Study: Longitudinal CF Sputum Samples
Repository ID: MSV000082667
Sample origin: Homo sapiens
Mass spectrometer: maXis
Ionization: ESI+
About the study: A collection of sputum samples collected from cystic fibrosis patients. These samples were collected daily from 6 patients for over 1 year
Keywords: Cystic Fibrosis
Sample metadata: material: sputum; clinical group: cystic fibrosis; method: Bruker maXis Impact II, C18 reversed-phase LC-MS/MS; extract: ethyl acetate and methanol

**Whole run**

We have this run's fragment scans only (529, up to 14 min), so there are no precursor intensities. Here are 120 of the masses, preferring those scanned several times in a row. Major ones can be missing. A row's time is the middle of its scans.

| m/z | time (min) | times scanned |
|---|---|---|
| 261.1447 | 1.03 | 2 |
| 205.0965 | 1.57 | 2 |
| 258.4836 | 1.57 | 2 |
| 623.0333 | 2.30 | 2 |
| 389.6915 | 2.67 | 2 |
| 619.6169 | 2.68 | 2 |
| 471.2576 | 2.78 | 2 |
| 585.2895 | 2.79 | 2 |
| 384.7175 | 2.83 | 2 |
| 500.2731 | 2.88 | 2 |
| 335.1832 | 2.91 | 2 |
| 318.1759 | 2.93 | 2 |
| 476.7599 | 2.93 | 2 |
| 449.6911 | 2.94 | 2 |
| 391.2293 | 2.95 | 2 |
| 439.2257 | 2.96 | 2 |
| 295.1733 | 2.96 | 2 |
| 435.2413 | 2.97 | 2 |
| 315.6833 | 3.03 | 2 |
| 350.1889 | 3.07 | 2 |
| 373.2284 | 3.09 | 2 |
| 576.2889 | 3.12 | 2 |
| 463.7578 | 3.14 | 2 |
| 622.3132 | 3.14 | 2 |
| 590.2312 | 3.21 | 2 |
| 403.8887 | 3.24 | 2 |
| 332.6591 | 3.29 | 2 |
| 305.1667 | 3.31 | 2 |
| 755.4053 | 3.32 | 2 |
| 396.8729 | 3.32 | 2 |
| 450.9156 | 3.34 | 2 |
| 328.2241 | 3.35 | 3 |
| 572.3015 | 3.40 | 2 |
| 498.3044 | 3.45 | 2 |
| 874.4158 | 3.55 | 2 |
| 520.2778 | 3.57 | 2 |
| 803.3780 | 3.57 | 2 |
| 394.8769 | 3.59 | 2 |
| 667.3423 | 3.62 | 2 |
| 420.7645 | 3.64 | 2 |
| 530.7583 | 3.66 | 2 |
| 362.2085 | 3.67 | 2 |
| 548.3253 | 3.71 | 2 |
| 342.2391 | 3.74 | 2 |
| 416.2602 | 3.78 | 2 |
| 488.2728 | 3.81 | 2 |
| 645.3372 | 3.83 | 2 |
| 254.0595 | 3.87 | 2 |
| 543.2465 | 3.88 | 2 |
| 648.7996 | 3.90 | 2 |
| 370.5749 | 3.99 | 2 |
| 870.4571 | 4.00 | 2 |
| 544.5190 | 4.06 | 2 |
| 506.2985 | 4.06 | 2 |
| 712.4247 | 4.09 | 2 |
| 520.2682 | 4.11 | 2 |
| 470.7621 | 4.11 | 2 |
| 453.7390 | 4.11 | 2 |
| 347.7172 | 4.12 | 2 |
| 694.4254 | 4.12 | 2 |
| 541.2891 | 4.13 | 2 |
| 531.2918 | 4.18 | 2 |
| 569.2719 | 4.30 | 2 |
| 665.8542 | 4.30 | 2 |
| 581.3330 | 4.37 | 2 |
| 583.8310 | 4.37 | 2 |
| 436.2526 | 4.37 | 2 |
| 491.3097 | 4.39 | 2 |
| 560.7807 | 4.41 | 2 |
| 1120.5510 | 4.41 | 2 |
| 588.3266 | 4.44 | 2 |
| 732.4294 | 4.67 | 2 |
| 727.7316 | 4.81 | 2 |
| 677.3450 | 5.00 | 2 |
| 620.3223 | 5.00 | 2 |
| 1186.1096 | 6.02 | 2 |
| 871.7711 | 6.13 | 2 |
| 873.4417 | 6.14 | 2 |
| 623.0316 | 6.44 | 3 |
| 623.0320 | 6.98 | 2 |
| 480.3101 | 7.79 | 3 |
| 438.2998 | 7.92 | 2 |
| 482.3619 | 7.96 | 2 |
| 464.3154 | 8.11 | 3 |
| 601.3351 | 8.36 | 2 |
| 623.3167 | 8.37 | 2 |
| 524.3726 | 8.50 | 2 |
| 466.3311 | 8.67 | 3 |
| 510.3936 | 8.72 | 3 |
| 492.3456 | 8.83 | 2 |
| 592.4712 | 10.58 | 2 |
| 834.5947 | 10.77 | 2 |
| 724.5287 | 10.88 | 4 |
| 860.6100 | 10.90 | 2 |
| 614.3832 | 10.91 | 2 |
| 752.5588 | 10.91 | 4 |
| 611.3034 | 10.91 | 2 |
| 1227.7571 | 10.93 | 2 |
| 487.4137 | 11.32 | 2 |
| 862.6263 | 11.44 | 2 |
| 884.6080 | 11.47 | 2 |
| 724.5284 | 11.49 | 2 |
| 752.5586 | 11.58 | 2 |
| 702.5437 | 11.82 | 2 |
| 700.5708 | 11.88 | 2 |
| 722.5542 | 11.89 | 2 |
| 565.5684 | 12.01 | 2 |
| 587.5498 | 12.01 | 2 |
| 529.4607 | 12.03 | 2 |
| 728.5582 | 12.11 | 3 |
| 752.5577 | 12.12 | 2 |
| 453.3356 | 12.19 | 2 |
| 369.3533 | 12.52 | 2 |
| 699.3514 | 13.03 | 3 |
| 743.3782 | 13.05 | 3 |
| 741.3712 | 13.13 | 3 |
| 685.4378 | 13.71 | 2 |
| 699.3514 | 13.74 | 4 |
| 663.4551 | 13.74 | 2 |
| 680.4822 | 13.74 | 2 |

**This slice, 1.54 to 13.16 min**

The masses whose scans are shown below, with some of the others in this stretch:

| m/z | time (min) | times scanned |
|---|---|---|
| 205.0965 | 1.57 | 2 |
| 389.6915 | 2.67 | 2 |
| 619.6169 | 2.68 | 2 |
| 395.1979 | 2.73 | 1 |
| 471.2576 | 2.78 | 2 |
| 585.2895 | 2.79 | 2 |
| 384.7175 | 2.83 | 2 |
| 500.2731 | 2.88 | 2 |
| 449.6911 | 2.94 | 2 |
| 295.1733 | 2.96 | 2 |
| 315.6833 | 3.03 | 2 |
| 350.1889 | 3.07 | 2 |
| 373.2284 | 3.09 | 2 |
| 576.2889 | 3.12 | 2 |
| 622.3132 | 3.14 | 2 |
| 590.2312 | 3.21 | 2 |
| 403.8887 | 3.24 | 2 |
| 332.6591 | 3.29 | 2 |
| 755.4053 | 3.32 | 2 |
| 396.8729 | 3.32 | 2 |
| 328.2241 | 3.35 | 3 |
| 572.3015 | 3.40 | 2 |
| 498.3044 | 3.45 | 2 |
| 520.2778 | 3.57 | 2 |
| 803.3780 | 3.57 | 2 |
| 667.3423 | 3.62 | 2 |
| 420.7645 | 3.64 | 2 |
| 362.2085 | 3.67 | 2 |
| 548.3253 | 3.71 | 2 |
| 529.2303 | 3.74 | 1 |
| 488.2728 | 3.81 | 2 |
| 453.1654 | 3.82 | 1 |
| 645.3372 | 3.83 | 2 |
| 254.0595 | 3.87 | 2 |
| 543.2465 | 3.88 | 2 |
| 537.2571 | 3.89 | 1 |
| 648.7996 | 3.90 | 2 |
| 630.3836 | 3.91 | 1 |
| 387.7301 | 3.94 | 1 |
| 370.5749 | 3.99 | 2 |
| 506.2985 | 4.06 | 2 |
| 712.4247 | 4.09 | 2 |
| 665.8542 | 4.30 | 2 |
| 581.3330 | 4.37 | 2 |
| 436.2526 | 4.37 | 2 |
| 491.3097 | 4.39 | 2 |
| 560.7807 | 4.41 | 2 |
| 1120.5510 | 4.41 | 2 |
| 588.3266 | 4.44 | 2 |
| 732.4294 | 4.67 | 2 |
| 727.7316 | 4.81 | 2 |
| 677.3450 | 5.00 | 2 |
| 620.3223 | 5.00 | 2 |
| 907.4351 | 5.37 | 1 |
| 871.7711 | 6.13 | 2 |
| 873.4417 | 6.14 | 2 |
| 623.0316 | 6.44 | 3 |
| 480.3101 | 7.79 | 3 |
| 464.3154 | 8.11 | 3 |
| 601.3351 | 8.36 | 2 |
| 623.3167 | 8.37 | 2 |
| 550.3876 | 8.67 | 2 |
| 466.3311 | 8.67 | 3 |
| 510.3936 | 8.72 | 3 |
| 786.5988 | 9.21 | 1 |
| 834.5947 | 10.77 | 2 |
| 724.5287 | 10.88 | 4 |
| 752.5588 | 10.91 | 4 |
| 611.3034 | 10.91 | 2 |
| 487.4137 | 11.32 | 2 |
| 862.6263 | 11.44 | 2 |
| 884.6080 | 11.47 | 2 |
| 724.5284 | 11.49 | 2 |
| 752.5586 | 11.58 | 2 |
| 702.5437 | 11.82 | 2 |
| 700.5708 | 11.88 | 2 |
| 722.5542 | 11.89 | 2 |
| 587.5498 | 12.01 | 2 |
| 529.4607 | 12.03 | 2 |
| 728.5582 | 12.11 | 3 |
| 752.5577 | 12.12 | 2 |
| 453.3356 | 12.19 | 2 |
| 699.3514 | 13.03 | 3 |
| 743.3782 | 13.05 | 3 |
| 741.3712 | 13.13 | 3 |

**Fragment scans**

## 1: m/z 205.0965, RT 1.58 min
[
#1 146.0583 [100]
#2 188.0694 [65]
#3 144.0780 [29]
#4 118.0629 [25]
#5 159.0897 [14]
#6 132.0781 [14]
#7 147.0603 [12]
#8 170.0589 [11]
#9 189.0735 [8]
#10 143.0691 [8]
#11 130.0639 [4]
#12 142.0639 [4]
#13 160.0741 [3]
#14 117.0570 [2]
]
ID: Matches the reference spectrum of Tryptophan. Formula C11H12N2O2, ion [M+H]+, structure NC(Cc1c[nH]c2ccccc12)C(=O)O.
Peaks:
- m/z 188.0694 C11H10NO2+ (loss of NH3)
- m/z 170.0589 C11H8NO+ (loss of H2O + NH3)
- m/z 130.0639 C9H8N+ indolylmethyl (quinolinium)

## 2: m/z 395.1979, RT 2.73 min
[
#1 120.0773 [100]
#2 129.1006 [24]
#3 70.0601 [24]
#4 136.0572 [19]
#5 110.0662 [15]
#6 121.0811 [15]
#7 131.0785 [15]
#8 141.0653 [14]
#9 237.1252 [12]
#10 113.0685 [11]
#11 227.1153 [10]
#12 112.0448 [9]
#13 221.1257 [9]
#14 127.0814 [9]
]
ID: C23H27N2O4+; most likely C23H26N2O4 as [M+H]+. No structure assigned.

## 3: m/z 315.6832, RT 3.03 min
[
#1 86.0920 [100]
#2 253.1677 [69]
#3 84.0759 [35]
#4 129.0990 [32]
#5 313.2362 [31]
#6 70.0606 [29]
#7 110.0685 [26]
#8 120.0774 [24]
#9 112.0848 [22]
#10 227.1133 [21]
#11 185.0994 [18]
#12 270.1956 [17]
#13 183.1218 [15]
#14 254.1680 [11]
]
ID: No confident match or formula.

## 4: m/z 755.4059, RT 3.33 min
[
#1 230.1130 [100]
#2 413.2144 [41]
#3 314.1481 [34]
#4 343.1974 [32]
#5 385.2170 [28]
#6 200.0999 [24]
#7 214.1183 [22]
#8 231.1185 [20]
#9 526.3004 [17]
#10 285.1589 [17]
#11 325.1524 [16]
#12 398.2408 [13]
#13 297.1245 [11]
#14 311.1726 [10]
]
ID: C41H52FN8O5+ fits the precursor's mass; [M+H]+ of C41H51FN8O5. Structure not assigned.
Peaks:
- m/z 526.3004 C28H40N5O5+
- m/z 200.0999 C14H13F+•

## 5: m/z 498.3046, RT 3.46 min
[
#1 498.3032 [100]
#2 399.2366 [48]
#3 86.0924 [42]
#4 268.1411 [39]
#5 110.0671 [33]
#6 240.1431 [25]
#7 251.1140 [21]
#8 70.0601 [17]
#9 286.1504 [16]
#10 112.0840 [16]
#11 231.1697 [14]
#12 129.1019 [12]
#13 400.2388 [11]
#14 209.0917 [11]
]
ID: C22H40N7O6+; most likely C22H39N7O6 as [M+H]+. No structure assigned.
Peaks:
- m/z 498.3032 precursor
- m/z 286.1504 C11H20N5O4+
- m/z 251.1140 C11H15N4O3+
- m/z 240.1431 C9H22NO6+
- m/z 231.1697 C11H23N2O3+
- m/z 209.0917 C10H13N2O3+
Chance of each structure for C22H39N7O6 [M+H]+:
- CC(C)CC(NC(=O)C(CCCNC(=N)N)NC(=O)C1CCC(=O)N1)C(=O)NC(C(=O)O)C(C)C (in silico) (0.12)
- CCC(C)C(NC(=O)C(CCCNC(=N)N)NC(=O)C1CCC(=O)N1)C(=O)NC(C(=O)O)C(C)C (in silico) (0.05)
- not listed (0.83)

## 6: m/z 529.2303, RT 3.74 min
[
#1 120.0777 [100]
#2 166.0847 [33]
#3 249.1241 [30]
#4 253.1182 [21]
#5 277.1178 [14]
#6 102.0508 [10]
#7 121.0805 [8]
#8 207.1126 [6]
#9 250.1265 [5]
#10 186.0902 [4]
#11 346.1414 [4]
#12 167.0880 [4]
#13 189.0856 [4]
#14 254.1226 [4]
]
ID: C26H33N4O8+; most likely C26H32N4O8 as [M+H]+. No structure assigned. Likely class: Polypeptides.
Peaks:
- m/z 277.1178 C14H17N2O4+
- m/z 253.1182 C12H17N2O4+
- m/z 249.1241 C13H17N2O3+
- m/z 207.1126 C11H15N2O2+
- m/z 186.0902 C12H12NO+
- m/z 166.0847 C7H10N4O+•
Chance of each structure for C26H32N4O8 [M+H]+:
- NC(Cc1ccccc1)C(=O)NC(CCC(=O)O)C(=O)NC(CO)C(=O)NC(Cc1ccccc1)C(=O)O (in silico) (0.22)
- not listed (0.78)

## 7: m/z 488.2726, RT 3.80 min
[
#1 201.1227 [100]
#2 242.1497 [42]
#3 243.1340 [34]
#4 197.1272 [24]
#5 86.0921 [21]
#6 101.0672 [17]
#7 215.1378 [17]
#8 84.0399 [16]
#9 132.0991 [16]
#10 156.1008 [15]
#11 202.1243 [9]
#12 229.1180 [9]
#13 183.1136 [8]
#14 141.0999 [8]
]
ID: Ion formula C21H38N5O8+; adduct and structure open.
Peaks:
- m/z 243.1340 C11H19N2O4+
- m/z 242.1497 C11H20N3O3+
- m/z 229.1180 C10H17N2O4+
- m/z 215.1378 C10H19N2O3+
- m/z 201.1227 C9H17N2O3+
- m/z 197.1272 C10H17N2O2+
- m/z 156.1008 C8H14NO2+

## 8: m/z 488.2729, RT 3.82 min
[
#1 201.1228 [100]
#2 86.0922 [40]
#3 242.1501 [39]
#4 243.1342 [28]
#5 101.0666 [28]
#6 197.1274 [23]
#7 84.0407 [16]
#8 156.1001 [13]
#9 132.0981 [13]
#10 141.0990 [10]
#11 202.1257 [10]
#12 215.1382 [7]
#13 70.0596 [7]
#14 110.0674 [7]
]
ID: C21H38N5O8+; most likely C21H37N5O8 as [M+H]+. No structure assigned.
Peaks:
- m/z 243.1342 C11H19N2O4+
- m/z 242.1501 C11H20N3O3+
- m/z 215.1382 C10H19N2O3+
- m/z 201.1228 C9H17N2O3+
- m/z 197.1274 C10H17N2O2+

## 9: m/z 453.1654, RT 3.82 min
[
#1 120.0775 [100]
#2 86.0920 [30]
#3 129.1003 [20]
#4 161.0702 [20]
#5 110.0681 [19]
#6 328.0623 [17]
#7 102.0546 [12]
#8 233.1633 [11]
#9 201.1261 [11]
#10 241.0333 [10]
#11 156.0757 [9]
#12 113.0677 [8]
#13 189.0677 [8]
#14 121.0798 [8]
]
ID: Fragments with one fitting formula: 156.0757 C6H10N3O2+, 102.0546 C4H8NO2+.

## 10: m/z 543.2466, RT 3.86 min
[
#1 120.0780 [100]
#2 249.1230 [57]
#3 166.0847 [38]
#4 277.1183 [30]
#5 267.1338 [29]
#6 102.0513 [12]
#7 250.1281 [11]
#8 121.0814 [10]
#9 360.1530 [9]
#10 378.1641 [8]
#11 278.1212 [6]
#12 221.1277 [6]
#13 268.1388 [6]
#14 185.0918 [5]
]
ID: C27H35N4O8+; most likely C27H34N4O8 as [M+H]+. No structure assigned.
Peaks:
- m/z 378.1641 C18H24N3O6+
- m/z 360.1530 C18H22N3O5+
- m/z 277.1183 C14H17N2O4+
- m/z 267.1338 C13H19N2O4+
- m/z 249.1230 C13H17N2O3+
- m/z 221.1277 C12H17N2O2+
- m/z 185.0918 C8H13N2O3+
- m/z 166.0847 C7H10N4O+•
Chance of each structure for C27H34N4O8 [M+H]+:
- CC(O)C(NC(=O)C(CCC(=O)O)NC(=O)C(N)Cc1ccccc1)C(=O)NC(Cc1ccccc1)C(=O)O (in silico) (0.16)
- not listed (0.84)

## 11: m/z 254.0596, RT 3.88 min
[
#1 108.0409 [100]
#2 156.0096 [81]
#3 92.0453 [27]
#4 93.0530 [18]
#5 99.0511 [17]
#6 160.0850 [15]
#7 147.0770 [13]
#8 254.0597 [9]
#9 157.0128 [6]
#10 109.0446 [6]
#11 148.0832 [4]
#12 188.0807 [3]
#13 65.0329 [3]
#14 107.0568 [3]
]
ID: C10H12N3O3S+; most likely C10H11N3O3S as [M+H]+. No structure assigned.

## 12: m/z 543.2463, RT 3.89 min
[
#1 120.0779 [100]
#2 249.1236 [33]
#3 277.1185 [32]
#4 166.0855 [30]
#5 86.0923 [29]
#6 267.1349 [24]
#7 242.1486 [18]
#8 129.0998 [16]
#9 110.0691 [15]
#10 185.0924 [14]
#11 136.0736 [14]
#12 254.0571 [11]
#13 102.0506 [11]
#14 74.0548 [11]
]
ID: C27H35N4O8+; most likely C27H34N4O8 as [M+H]+. No structure assigned.
Peaks:
- m/z 277.1185 C14H17N2O4+
- m/z 267.1349 C13H19N2O4+
- m/z 249.1236 C13H17N2O3+
- m/z 242.1486 C11H20N3O3+
- m/z 185.0924 C8H13N2O3+
- m/z 166.0855 C9H12NO2+
Chance of each structure for C27H34N4O8 [M+H]+:
- CC(O)C(NC(=O)C(CCC(=O)O)NC(=O)C(N)Cc1ccccc1)C(=O)NC(Cc1ccccc1)C(=O)O (in silico) (0.16)
- not listed (0.84)

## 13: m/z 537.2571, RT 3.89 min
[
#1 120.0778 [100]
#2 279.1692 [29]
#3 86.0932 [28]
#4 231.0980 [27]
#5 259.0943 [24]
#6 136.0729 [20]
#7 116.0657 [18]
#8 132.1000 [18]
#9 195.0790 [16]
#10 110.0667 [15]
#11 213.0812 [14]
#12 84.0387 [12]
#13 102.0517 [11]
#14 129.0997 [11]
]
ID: Ion formula C25H37N4O9+; adduct and structure open.
Peaks:
- m/z 279.1692 C15H23N2O3+
- m/z 259.0943 C13H13N3O3+•
- m/z 231.0980 C9H15N2O5+

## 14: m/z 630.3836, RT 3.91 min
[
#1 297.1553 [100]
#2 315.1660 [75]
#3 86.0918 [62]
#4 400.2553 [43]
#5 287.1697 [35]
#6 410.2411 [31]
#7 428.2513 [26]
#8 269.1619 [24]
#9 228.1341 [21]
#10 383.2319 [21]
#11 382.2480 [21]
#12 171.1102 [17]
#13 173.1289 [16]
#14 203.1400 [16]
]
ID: C28H52N7O9+; most likely C28H51N7O9 as [M+H]+. No structure assigned.
Peaks:
- m/z 228.1341 C10H18N3O3+
- m/z 173.1289 C8H17N2O2+

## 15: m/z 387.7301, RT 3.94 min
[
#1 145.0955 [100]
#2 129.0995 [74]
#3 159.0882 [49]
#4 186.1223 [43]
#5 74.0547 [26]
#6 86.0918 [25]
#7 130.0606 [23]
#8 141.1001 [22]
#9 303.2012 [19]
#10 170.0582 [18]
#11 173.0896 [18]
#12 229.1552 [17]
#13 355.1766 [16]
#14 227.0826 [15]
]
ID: No confident match or formula.

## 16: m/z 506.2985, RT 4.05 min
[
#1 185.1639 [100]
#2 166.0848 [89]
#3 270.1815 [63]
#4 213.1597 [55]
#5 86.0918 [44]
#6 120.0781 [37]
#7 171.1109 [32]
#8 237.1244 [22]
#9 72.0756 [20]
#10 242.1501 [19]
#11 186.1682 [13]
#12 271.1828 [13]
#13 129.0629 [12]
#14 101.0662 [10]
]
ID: C25H40N5O6+; most likely C25H39N5O6 as [M+H]+. No structure assigned. Likely class: Polypeptides.
Peaks:
- m/z 270.1815 C13H24N3O3+
- m/z 242.1501 C11H20N3O3+
- m/z 237.1244 C12H17N2O3+
- m/z 213.1597 C11H21N2O2+
- m/z 185.1639 C10H21N2O+
- m/z 166.0848 C7H10N4O+•

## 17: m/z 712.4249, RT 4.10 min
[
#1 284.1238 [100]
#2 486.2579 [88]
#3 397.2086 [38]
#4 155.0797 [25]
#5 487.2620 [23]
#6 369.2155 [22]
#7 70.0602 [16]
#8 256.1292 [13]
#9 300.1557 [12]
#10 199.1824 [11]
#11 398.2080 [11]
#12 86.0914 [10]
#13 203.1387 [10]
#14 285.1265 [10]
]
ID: C33H58N7O10+; most likely C33H57N7O10 as [M+H]+. No structure assigned.
Peaks:
- m/z 486.2579 C21H36N5O8+
- m/z 398.2080 C24H30O5+•
- m/z 397.2086 C18H29N4O6+
- m/z 369.2155 C22H29N2O3+
- m/z 203.1387 C9H19N2O3+
- m/z 155.0797 C5H9N5O+•

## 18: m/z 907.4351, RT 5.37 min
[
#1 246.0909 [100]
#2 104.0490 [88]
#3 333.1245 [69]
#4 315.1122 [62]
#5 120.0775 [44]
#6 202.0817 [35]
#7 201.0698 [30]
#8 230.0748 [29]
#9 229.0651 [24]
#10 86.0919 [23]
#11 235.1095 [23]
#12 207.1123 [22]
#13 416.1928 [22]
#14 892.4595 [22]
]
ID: Fragments with one fitting formula: 104.0490 C7H6N+.

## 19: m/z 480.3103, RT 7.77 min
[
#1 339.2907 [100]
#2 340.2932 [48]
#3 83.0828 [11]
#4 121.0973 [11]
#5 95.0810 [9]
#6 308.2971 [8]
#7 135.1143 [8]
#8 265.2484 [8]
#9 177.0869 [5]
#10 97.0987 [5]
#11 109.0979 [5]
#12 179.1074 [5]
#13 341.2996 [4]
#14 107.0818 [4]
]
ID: Level 3: LPE 18:1 | C23H46NO7P | [M+H]+. The chain is known only by its carbons and double bonds.
Peaks:
- m/z 339.2907 C21H39O3+
- m/z 179.1074 C11H15O2+

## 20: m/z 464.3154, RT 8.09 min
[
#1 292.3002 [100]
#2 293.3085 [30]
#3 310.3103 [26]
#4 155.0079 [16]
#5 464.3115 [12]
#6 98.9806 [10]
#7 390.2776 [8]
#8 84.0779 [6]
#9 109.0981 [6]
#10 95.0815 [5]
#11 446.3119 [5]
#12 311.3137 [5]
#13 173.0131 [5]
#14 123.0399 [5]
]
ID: C23H47NO6P+; most likely C23H46NO6P as [M+H]+. No structure assigned. Likely class: Glycerophospholipids.
Peaks:
- m/z 464.3115 precursor
- m/z 390.2776 C20H41NO4P+ (loss of C3H6O2)
- m/z 310.3103 C20H40NO+
- m/z 292.3002 C20H38N+
Chance of each structure for C23H46NO6P [M+H]+:
- CCCCCC=CCC=CCCCCCCCCNCCOP(=O)(O)OCC(O)CO (in silico) (0.14)
- not listed (0.86)

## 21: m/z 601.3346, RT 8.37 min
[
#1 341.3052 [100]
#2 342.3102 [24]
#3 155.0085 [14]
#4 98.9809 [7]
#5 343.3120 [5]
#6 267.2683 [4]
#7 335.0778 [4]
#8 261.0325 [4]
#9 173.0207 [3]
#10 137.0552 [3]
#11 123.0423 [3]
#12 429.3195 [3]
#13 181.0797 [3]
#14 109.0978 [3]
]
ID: [M+H]+ of LPI 18:0, C27H53O12P.
Peaks:
- m/z 341.3052 C21H41O3+
- m/z 267.2683 C18H35O+

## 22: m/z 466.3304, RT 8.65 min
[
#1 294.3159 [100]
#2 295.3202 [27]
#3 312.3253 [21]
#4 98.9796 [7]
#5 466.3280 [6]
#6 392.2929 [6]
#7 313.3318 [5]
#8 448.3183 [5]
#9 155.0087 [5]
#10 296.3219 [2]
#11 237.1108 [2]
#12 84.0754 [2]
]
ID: C23H49NO6P+; most likely C23H48NO6P as [M+H]+. No structure assigned. Likely class: Glycerophospholipids.
Peaks:
- m/z 466.3280 precursor
- m/z 448.3183 C23H47NO5P+ (loss of H2O)
- m/z 392.2929 C20H43NO4P+ (loss of C3H6O2)
- m/z 312.3253 C20H42NO+
- m/z 294.3159 C20H40N+
Chance of each structure for C23H48NO6P [M+H]+:
- CCCCCCCCC=CCCCCCCCCNCCOP(=O)(O)OCC(O)CO (in silico) (0.09)
- not listed (0.91)

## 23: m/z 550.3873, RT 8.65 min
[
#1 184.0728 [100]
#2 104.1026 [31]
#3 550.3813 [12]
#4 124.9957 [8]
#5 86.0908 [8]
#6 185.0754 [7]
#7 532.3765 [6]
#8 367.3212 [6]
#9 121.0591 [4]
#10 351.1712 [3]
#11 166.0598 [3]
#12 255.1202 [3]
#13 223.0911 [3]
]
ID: C28H56NO7P, seen as [M+H]+: LPC 20:1. Belongs to lysophosphatidylcholine.
Peaks:
- m/z 550.3813 precursor
- m/z 532.3765 C28H55NO6P+ (loss of H2O)
- m/z 367.3212 C23H43O3+
- m/z 184.0728 C5H15NO4P+

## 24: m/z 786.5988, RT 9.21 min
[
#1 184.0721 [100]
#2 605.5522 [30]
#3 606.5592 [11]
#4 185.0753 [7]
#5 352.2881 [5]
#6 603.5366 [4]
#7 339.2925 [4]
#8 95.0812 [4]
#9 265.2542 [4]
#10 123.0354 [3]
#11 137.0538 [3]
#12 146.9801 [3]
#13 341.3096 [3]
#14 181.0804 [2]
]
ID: Ion formula C44H85NO8P+; adduct and structure open. Likely class: Glycerophospholipids.
Peaks:
- m/z 184.0721 C5H15NO4P+

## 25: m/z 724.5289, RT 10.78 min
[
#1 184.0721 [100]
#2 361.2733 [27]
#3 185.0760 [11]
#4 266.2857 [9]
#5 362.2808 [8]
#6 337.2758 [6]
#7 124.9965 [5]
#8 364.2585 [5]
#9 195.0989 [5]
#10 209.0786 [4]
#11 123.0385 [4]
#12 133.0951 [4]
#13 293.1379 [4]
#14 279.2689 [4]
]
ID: C41H75NO7P+; most likely C41H74NO7P as [M+H]+. No structure assigned.
Peaks:
- m/z 364.2585 C18H39NO4P+
- m/z 362.2808 C19H41NO3P+
- m/z 361.2733 C23H37O3+
- m/z 184.0721 C5H15NO4P+

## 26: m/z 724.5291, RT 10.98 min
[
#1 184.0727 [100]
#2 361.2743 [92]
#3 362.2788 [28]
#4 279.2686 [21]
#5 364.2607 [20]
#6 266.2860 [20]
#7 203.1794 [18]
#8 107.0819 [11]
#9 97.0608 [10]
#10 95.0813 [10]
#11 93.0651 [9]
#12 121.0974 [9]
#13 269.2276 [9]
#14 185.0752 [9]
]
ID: Ion formula C41H75NO7P+; adduct and structure open. Likely class: Glycerophospholipids.
Peaks:
- m/z 361.2743 C23H37O3+
- m/z 279.2686 C19H35O+
- m/z 203.1794 C15H23+
- m/z 184.0727 C5H15NO4P+

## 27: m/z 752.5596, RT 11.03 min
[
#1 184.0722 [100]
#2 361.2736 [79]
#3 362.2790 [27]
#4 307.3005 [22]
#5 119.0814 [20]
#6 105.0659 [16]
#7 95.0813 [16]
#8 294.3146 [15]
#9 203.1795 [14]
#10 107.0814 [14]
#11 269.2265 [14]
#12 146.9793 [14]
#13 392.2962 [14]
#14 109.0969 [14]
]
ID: Ion formula C43H79NO7P+; adduct and structure open. Likely class: Glycerophospholipids.
Peaks:
- m/z 392.2962 C27H38NO+
- m/z 361.2736 C23H37O3+
- m/z 307.3005 C21H39O+
- m/z 294.3146 C20H40N+
- m/z 269.2265 C20H29+
- m/z 203.1795 C15H23+
- m/z 184.0722 C5H15NO4P+

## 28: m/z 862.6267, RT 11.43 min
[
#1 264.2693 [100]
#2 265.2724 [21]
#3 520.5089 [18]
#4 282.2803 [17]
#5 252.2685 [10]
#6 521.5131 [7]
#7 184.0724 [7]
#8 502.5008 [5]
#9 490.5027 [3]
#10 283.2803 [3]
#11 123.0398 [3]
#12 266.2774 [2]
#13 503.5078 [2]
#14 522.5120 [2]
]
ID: Hex2Cer 18:1;O2/16:0, C46H87NO13, [M+H]+ (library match). Double-bond positions are not determined. Belongs to dihexosylceramide.
Peaks:
- m/z 520.5089 C34H66NO2+
- m/z 282.2803 C18H36NO+
- m/z 264.2693 C18H34N+
- m/z 252.2685 C17H34N+

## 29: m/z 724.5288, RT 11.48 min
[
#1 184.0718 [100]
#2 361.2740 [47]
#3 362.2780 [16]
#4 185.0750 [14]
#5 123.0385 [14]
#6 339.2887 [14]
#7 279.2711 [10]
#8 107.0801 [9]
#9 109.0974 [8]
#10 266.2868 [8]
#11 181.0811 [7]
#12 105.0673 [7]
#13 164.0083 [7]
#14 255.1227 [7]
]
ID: Ion formula C41H75NO7P+; adduct and structure open. Likely class: Glycerophospholipids.
Peaks:
- m/z 361.2740 C23H37O3+
- m/z 339.2887 C21H39O3+

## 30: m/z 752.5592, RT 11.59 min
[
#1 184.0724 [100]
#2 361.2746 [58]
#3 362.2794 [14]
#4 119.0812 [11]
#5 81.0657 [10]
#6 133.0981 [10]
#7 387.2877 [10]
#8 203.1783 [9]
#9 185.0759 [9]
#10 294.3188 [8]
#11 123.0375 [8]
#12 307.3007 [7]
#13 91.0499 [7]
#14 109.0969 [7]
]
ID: Ion formula C43H79NO7P+; adduct and structure open. Likely class: Glycerophospholipids.
Peaks:
- m/z 387.2877 C25H39O3+
- m/z 361.2746 C23H37O3+
- m/z 307.3007 C21H39O+
- m/z 203.1783 C15H23+
- m/z 184.0724 C5H15NO4P+

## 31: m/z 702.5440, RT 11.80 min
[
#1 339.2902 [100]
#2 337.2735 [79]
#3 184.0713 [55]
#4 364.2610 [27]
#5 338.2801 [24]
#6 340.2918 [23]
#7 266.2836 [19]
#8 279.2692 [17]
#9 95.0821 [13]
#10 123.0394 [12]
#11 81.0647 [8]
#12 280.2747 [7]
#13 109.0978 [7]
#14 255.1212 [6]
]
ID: Ion formula C39H77NO7P+; adduct and structure open. Likely class: Glycerophospholipids.
Peaks:
- m/z 339.2902 C21H39O3+
- m/z 338.2801 C17H41NO3P+
- m/z 337.2735 C21H37O3+
- m/z 279.2692 C19H35O+
- m/z 266.2836 C18H36N+

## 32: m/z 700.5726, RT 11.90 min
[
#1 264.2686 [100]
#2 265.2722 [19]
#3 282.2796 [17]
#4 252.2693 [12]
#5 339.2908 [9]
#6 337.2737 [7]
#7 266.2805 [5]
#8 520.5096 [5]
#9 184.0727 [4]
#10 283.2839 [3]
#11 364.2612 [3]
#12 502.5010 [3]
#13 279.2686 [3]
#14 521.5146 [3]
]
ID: Lipid: HexCer 18:1;O2/16:0 (C40H77NO8, [M+H]+).
Peaks:
- m/z 520.5096 C34H66NO2+
- m/z 337.2737 C21H37O3+
- m/z 282.2796 C18H36NO+
- m/z 264.2686 C18H34N+
- m/z 252.2693 C17H34N+

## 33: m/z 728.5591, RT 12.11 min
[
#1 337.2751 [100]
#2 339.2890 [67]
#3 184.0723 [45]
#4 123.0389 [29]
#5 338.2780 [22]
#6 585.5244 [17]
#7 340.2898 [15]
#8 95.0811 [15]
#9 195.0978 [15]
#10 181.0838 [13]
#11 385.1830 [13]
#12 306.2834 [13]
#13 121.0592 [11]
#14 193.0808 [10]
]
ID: Ion formula C41H79NO7P+; adduct and structure open. Likely class: Glycerophospholipids.
Peaks:
- m/z 585.5244 C39H69O3+
- m/z 339.2890 C21H39O3+
- m/z 184.0723 C5H15NO4P+

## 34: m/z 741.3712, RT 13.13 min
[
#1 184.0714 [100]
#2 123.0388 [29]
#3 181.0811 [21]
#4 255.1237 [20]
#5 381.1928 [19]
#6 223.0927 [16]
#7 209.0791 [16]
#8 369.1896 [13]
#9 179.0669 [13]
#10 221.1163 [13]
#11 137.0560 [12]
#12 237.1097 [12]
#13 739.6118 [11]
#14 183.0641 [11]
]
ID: Level 4: C40H49FN8O3S | [M+H]+.
Peaks:
- m/z 184.0714 C7H10N3O3+
- m/z 181.0811 C6H14FN2OS+
- m/z 179.0669 C6H7N6O+
- m/z 123.0388 C3H8FN2S+

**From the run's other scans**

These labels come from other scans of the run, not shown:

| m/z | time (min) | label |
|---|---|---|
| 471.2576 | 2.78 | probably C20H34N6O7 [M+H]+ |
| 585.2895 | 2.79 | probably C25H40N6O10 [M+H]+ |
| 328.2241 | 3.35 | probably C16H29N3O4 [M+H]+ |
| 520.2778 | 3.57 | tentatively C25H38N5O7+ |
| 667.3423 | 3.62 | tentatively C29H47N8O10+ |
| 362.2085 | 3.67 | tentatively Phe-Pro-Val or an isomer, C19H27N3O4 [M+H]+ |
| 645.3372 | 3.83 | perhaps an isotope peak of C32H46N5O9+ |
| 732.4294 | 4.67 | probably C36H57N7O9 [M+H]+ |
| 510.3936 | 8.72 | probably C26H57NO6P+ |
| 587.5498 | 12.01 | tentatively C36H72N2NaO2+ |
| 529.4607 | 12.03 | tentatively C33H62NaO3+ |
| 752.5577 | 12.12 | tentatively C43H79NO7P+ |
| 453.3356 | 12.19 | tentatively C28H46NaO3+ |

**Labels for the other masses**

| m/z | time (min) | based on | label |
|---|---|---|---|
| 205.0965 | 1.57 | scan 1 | putatively Tryptophan, C11H12N2O2 [M+H]+ |
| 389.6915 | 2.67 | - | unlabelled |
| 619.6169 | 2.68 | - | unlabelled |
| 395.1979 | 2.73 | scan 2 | probably C23H26N2O4 [M+H]+ |
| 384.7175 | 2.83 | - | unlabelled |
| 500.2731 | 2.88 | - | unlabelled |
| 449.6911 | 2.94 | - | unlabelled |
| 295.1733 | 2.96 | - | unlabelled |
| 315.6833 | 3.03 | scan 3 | unlabelled |
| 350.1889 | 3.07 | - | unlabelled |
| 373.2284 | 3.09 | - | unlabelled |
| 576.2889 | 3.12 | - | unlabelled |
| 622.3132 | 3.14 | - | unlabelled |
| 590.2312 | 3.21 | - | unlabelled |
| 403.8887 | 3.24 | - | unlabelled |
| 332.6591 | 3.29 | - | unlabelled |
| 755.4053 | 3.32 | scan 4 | probably C41H51FN8O5 [M+H]+ |
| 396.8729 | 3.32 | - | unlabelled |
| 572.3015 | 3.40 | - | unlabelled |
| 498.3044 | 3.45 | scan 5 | probably C22H39N7O6 [M+H]+ |
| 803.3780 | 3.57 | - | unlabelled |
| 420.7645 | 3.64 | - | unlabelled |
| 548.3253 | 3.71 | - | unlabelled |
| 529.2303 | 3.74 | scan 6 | probably C26H32N4O8 [M+H]+ |
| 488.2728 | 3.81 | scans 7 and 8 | probably C21H37N5O8 [M+H]+ |
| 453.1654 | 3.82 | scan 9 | unlabelled |
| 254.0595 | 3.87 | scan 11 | probably C10H11N3O3S [M+H]+ |
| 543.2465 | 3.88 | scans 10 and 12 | probably C27H34N4O8 [M+H]+ |
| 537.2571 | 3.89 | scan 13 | C25H37N4O9+ |
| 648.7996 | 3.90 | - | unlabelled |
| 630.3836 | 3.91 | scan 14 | probably C28H51N7O9 [M+H]+ |
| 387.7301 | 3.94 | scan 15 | unlabelled |
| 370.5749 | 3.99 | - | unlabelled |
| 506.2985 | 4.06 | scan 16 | probably C25H39N5O6 [M+H]+ |
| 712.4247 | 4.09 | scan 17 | probably C33H57N7O10 [M+H]+ |
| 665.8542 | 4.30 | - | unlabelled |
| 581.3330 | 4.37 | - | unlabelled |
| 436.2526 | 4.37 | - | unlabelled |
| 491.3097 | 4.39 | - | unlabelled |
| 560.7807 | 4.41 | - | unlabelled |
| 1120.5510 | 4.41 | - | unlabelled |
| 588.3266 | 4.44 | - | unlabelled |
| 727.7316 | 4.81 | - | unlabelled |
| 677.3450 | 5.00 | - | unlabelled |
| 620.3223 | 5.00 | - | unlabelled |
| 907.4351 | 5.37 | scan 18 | unlabelled |
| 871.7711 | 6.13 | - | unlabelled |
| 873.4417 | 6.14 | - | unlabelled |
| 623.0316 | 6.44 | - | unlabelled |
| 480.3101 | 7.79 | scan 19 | LPE 18:1, C23H46NO7P [M+H]+ |
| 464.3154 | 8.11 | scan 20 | probably C23H46NO6P [M+H]+ |
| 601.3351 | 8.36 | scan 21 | LPI 18:0, C27H53O12P [M+H]+ |
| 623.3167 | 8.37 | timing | probably [M+Na]+ of the molecule that gives 601.3351 (LPI 18:0) |
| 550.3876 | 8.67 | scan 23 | putatively LPC 20:1, C28H56NO7P [M+H]+ |
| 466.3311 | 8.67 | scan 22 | probably C23H48NO6P [M+H]+ |
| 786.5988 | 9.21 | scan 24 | C44H85NO8P+ |
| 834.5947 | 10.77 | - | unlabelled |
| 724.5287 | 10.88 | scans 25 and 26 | probably C41H74NO7P [M+H]+ |
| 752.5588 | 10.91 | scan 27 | C43H79NO7P+ |
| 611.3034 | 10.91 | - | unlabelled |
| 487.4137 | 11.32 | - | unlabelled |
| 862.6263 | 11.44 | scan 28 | putatively Hex2Cer 18:1;O2/16:0, C46H87NO13 [M+H]+ |
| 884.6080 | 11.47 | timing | probably [M+Na]+ of the molecule that gives 862.6263 (putatively Hex2Cer 18:1;O2/16:0) |
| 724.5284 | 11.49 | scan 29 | C41H75NO7P+ |
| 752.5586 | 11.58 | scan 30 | C43H79NO7P+ |
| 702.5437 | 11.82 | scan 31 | C39H77NO7P+ |
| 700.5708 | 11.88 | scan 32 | HexCer 18:1;O2/16:0, C40H77NO8 [M+H]+ |
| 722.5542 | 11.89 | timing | probably [M+Na]+ of the molecule that gives 700.5708 (HexCer 18:1;O2/16:0) |
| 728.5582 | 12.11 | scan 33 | C41H79NO7P+ |
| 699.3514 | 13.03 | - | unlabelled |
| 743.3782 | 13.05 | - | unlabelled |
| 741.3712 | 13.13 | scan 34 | probably C40H49FN8O3S [M+H]+ |

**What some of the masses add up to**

- At 8.36 min, 2 masses probably come from one molecule, LPI 18:0 (C27H53O12P): 601.3351 [M+H]+ and 623.3167 [M+Na]+.
- At 11.44 min, 2 masses probably come from one molecule, putatively Hex2Cer 18:1;O2/16:0 (C46H87NO13): 862.6263 [M+H]+ and 884.6080 [M+Na]+.
- At 11.88 min, 2 masses probably come from one molecule, HexCer 18:1;O2/16:0 (C40H77NO8): 700.5708 [M+H]+ and 722.5542 [M+Na]+.